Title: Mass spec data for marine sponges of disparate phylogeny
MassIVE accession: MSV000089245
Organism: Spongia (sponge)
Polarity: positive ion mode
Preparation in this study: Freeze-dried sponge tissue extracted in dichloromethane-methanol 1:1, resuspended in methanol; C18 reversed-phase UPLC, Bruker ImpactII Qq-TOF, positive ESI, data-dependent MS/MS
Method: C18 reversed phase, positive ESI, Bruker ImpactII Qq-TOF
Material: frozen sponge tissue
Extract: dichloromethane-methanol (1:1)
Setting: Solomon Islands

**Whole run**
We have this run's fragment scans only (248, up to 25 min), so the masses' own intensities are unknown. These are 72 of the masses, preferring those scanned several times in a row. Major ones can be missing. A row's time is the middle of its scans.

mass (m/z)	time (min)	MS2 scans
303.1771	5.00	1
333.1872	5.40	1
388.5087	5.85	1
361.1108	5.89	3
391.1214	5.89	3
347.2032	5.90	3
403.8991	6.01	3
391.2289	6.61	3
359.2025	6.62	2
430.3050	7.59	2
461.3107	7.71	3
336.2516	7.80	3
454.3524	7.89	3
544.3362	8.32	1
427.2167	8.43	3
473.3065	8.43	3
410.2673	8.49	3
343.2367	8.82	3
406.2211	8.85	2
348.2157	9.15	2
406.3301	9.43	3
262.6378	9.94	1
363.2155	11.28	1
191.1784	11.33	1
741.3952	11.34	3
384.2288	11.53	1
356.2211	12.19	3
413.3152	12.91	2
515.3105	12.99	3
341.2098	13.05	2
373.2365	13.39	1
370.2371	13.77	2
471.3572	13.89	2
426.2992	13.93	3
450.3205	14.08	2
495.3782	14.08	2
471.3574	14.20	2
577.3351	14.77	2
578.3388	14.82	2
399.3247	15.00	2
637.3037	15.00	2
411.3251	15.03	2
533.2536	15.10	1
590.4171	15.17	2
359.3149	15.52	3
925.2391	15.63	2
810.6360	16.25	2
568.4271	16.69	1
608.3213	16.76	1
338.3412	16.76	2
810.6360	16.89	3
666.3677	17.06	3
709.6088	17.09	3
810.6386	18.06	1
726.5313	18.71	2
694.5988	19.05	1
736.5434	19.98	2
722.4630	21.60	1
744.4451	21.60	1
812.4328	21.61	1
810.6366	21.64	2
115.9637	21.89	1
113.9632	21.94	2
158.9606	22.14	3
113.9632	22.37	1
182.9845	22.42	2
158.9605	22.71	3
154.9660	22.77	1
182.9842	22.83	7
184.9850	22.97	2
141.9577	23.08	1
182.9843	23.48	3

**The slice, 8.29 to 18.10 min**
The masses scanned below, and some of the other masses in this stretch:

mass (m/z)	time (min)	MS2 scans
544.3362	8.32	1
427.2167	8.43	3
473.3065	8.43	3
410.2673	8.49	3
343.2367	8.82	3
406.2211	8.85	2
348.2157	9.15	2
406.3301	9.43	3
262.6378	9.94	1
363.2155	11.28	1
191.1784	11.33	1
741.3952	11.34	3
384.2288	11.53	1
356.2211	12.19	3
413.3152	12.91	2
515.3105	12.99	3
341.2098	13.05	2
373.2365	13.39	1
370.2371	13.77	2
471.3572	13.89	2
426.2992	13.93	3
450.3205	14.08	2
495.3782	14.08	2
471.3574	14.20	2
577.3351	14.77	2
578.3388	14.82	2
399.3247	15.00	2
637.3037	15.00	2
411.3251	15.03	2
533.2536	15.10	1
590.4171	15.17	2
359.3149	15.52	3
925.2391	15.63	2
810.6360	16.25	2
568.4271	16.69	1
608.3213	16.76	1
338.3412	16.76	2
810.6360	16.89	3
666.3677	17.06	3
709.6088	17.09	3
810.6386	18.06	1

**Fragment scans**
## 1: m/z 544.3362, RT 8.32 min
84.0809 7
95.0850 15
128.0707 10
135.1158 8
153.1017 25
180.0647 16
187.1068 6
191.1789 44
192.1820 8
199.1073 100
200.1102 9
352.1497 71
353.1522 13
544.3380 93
Fragments with one fitting formula: 95.0850 C7H11+, 84.0809 C5H10N+. No formula scored well. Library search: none.

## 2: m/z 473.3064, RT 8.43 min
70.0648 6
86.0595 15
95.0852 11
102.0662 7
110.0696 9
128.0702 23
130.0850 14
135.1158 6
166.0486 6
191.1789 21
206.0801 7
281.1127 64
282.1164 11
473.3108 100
Fragments with one fitting formula: 95.0852 C7H11+, 86.0595 C4H8NO+, 70.0648 C4H8N+. No formula scored well. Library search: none.

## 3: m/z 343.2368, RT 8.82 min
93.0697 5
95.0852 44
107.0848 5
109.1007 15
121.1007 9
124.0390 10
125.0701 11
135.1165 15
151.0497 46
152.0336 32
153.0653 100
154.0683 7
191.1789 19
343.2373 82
C21H31N2O2+; most likely C21H30N2O2 as [M+H]+. No structure assigned.
Assigned peaks:
  m/z 343.2373 C21H31N2O2+ (precursor)
  m/z 191.1789 C14H23+
  m/z 153.0653 C7H9N2O2+
  m/z 151.0497 C7H7N2O2+
  m/z 135.1165 C10H15+
  m/z 125.0701 C6H9N2O+
  m/z 124.0390 C6H6NO2+
  m/z 121.1007 C9H13+
  m/z 109.1007 C8H13+
  m/z 107.0848 C8H11+
  m/z 95.0852 C7H11+
  m/z 93.0697 C7H9+
Ranked candidates for C21H30N2O2 [M+H]+:
  C=C1CCCC2C1(C)CCC(C)C2(C)CC1=C(N)C(=O)C=C(N)C1=O 46%
  something else 54%

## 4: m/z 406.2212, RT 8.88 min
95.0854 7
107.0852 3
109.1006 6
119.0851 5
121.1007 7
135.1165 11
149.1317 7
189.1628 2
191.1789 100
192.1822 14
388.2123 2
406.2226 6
Ion formula probably C22H32NO6+.
Assigned peaks:
  m/z 406.2226 C22H32NO6+ (precursor)
  m/z 191.1789 C14H23+
  m/z 149.1317 C11H17+
  m/z 135.1165 C10H15+
  m/z 121.1007 C9H13+
  m/z 119.0851 C9H11+
  m/z 109.1006 C8H13+
  m/z 95.0854 C7H11+

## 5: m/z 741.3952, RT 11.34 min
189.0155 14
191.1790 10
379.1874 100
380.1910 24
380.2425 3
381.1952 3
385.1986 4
No formula scored well. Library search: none.

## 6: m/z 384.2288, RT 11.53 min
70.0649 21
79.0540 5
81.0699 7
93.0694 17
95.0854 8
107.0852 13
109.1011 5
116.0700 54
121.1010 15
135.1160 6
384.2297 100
Fragments with one fitting formula: 121.1010 C9H13+, 116.0700 C5H10NO2+, 109.1011 C8H13+, 107.0852 C8H11+, 95.0854 C7H11+, 93.0694 C7H9+, 81.0699 C6H9+, 79.0540 C6H7+, 70.0649 C4H8N+. Tentative formulas, best first: C22H30N3O3+ 0.49. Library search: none.

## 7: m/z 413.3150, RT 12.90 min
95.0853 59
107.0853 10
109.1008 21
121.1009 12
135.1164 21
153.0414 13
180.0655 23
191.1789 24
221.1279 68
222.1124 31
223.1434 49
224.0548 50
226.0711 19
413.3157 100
[M+H]+ of C26H40N2O2; a weak lead is C=C1CCCC2C1(C)CCC(C)C2(C)CC1=C(O)C(N)=CC(=NCC(C)CC)C1=O or something close to it.
Assigned peaks:
  m/z 413.3157 C26H41N2O2+ (precursor)
  m/z 223.1434 C12H19N2O2+
  m/z 221.1279 C12H17N2O2+
  m/z 191.1789 C14H23+
  m/z 135.1164 C10H15+
  m/z 121.1009 C9H13+
  m/z 109.1008 C8H13+
  m/z 107.0853 C8H11+
  m/z 95.0853 C7H11+
Ranked candidates for C26H40N2O2 [M+H]+:
  C=C1CCCC2C1(C)CCC(C)C2(C)CC1=C(O)C(N)=CC(=NCC(C)CC)C1=O 18%
  C=C1CCCC2C1(C)CCC(C)C2(C)CC1=C(O)C(N)=CC(=NCCC(C)C)C1=O 17%
  something else 65%

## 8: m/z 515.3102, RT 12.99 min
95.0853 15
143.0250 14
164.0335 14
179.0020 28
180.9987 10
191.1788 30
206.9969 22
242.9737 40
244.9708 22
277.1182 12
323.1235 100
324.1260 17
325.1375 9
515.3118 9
Fragments with one fitting formula: 95.0853 C7H11+. No formula scored well. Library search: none.

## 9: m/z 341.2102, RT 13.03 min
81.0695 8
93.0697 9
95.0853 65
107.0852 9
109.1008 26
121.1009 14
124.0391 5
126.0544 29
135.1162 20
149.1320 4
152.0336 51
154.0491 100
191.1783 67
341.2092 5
Ion formula probably C22H29O3+.
Assigned peaks:
  m/z 341.2092 C22H29O3+ (precursor)
  m/z 191.1783 C14H23+
  m/z 135.1162 C10H15+
  m/z 121.1009 C9H13+
  m/z 109.1008 C8H13+
  m/z 107.0852 C8H11+
  m/z 95.0853 C7H11+
  m/z 93.0697 C7H9+
  m/z 81.0695 C6H9+

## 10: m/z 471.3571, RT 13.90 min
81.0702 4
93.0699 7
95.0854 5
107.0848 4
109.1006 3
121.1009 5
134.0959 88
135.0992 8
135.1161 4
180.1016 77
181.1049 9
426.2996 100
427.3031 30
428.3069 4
Ion formula probably C29H47N2O3+.
Assigned peaks:
  m/z 426.2996 C27H40NO3+ (loss of C2H7N)
  m/z 180.1016 C10H14NO2+
  m/z 134.0959 C9H12N+
  m/z 121.1009 C9H13+
  m/z 95.0854 C7H11+
  m/z 93.0699 C7H9+
  m/z 81.0702 C6H9+

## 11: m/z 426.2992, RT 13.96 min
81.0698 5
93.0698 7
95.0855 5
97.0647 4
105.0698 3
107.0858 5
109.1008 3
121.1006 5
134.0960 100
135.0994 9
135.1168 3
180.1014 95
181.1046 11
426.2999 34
C27H40NO3+; most likely C27H39NO3 as [M+H]+. No structure assigned.
Assigned peaks:
  m/z 426.2999 C27H40NO3+ (precursor)
  m/z 180.1014 C10H14NO2+
  m/z 134.0960 C9H12N+
  m/z 121.1006 C9H13+
  m/z 107.0858 C8H11+
  m/z 97.0647 C6H9O+
  m/z 95.0855 C7H11+
  m/z 93.0698 C7H9+
  m/z 81.0698 C6H9+
Ranked candidates for C27H39NO3 [M+H]+:
  Spongidepsin, C#CCCCC1CC(C)CCC(C)CC(C)C(=O)N(C)C(Cc2ccccc2)C(=O)O1 44%
  something else 56%

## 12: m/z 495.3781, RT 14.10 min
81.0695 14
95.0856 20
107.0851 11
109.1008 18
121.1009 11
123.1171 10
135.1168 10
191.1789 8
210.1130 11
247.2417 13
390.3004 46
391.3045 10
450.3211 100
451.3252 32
Ion formula probably C28H51N2O5+.
Assigned peaks:
  m/z 450.3211 C26H44NO5+ (loss of C2H7N)
  m/z 390.3004 C24H40NO3+
  m/z 247.2417 C18H31+
  m/z 210.1130 C11H16NO3+
  m/z 191.1789 C14H23+
  m/z 135.1168 C10H15+
  m/z 123.1171 C9H15+
  m/z 121.1009 C9H13+
  m/z 109.1008 C8H13+
  m/z 107.0851 C8H11+
  m/z 95.0856 C7H11+
  m/z 81.0695 C6H9+

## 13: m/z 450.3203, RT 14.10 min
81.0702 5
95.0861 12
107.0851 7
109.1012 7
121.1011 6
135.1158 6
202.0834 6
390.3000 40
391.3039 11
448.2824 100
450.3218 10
Ion formula probably C26H44NO5+. Some main peaks are unassigned, so the spectrum may be mixed.

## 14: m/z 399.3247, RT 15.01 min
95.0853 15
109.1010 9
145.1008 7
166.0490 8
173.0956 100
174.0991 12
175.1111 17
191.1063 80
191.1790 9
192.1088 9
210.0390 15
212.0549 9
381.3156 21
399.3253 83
C27H43O2+; most likely C27H42O2 as [M+H]+. No structure assigned. Likely class: Steroids and steroid derivatives.
Assigned peaks:
  m/z 399.3253 C27H43O2+ (precursor)
  m/z 381.3156 C27H41O+ (loss of H2O)
  m/z 191.1790 C14H23+
  m/z 191.1063 C12H15O2+
  m/z 175.1111 C12H15O+
  m/z 173.0956 C12H13O+
  m/z 145.1008 C11H13+
  m/z 109.1010 C8H13+
  m/z 95.0853 C7H11+
Ranked candidates for C27H42O2 [M+H]+:
  CC(C)CCCC(C)C1CCC2C3=C(CCC21C)C1(C)CCC(O)CC1=CC3=O 44%
  CC1=C(C=CC2=CCCC3(C)C2CCC3C(C)CCCC(C)C)CC(O)CC1=O 6%
  something else 50%

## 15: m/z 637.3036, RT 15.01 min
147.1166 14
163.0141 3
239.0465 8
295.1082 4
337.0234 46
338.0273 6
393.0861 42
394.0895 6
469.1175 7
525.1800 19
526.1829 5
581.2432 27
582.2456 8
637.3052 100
Ion formula probably C33H51O8P2+.
Assigned peaks:
  m/z 637.3052 C33H51O8P2+ (precursor)
  m/z 581.2432 C29H43O8P2+ (loss of C4H8)
  m/z 525.1800 C25H35O8P2+
  m/z 469.1175 C21H27O8P2+
  m/z 393.0861 C15H23O8P2+
  m/z 239.0465 C11H12O4P+
  m/z 163.0141 C5H8O4P+
  m/z 147.1166 C11H15+
Ranked candidates for C33H50O8P2 [M+H]+:
  CC(C)(C)c1ccc(OP2(=O)OCC3(CO2)COP(=O)(Oc2ccc(C(C)(C)C)cc2C(C)(C)C)OC3)c(C(C)(C)C)c1 47%
  something else 53%

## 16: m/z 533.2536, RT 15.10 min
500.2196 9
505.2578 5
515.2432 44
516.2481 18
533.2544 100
C33H33N4O3+; most likely C33H32N4O3 as [M+H]+. No structure assigned. Likely class: Tetrapyrroles and derivatives. This scan alone may not settle the call.
Assigned peaks:
  m/z 533.2544 C33H33N4O3+ (precursor)
  m/z 515.2432 C33H31N4O2+ (loss of H2O)
  m/z 505.2578 C32H33N4O2+ (loss of CO)

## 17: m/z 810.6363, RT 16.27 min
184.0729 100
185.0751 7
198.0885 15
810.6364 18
Ion formula probably C47H89NO7P+.
Assigned peaks:
  m/z 810.6364 C47H89NO7P+ (precursor)
  m/z 198.0885 C6H17NO4P+
  m/z 184.0729 C5H15NO4P+

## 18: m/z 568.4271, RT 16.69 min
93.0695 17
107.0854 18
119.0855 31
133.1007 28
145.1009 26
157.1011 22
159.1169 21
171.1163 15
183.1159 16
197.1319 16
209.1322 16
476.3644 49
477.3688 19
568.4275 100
Fragments with one fitting formula: 159.1169 C12H15+, 157.1011 C12H13+, 145.1009 C11H13+, 133.1007 C10H13+, 119.0855 C9H11+, 107.0854 C8H11+, 93.0695 C7H9+. Tentative formulas, best first: C36H59NO2P+ 0.09. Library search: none.

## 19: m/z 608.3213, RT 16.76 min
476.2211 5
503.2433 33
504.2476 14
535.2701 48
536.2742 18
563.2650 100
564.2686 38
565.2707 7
Neutral losses: C2H7N to 563.2650. Tentative formulas, best first: C35H46NO8+ 0.13. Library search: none.

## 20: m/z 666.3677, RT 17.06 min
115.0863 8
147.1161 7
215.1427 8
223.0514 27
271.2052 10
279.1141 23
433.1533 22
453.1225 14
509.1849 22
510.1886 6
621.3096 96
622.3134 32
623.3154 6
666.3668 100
Neutral losses: C2H7N to 621.3096. Fragments with one fitting formula: 115.0863 C5H11N2O+. No formula scored well. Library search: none.

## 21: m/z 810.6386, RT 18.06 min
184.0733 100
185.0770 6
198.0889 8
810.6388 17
Ion formula probably C47H89NO7P+.
Assigned peaks:
  m/z 810.6388 C47H89NO7P+ (precursor)
  m/z 198.0889 C6H17NO4P+
  m/z 184.0733 C5H15NO4P+

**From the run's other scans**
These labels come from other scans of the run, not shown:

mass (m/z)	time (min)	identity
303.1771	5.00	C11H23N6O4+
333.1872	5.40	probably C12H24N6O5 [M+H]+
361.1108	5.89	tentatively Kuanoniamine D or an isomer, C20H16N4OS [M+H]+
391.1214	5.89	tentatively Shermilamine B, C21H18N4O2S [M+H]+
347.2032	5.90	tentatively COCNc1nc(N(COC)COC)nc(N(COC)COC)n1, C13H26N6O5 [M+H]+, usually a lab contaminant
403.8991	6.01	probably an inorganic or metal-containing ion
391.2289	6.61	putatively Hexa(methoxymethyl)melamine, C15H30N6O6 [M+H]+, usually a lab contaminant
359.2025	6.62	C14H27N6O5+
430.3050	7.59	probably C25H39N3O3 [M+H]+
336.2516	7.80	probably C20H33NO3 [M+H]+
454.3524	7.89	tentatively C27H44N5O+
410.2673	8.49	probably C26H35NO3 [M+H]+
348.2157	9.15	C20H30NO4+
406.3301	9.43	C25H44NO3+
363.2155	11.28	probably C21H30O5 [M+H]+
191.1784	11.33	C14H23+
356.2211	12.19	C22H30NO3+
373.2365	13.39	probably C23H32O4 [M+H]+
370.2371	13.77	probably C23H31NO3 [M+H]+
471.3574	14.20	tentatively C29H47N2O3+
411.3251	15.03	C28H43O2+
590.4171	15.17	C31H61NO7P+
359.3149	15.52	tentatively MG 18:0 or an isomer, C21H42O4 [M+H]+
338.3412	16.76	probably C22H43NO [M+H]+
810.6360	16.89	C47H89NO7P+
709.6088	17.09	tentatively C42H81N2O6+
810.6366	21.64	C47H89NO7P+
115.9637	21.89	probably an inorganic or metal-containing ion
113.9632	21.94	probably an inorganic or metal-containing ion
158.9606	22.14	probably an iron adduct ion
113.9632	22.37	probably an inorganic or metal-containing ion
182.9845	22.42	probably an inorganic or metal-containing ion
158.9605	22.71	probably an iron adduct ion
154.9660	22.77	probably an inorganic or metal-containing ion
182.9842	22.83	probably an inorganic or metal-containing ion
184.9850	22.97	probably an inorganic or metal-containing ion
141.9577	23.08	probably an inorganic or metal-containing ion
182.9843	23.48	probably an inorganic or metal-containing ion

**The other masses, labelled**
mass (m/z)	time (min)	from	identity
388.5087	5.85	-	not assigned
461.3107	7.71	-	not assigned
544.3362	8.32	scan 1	not assigned
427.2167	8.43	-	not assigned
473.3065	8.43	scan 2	not assigned
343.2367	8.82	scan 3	probably C21H30N2O2 [M+H]+
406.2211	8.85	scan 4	tentatively C22H32NO6+
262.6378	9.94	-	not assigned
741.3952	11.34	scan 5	not assigned
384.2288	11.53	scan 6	not assigned
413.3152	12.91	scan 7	tentatively C=C1CCCC2C1(C)CCC(C)C2(C)CC1=C(O)C(N)=CC(=NCC(C)CC)C1=O or an isomer, C26H40N2O2 [M+H]+
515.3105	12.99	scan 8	not assigned
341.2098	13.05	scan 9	tentatively C22H29O3+
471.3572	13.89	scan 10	tentatively C29H47N2O3+
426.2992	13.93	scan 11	probably C27H39NO3 [M+H]+
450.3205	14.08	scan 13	tentatively C26H44NO5+ (the spectrum may be mixed)
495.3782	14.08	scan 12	tentatively C28H51N2O5+
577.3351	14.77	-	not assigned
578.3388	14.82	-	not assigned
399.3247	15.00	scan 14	probably C27H42O2 [M+H]+
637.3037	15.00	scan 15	tentatively C33H51O8P2+
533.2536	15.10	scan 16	probably C33H32N4O3 [M+H]+
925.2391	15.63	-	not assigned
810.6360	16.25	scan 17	tentatively C47H89NO7P+
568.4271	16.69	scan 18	not assigned
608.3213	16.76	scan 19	not assigned
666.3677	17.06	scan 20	not assigned
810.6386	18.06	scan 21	tentatively C47H89NO7P+
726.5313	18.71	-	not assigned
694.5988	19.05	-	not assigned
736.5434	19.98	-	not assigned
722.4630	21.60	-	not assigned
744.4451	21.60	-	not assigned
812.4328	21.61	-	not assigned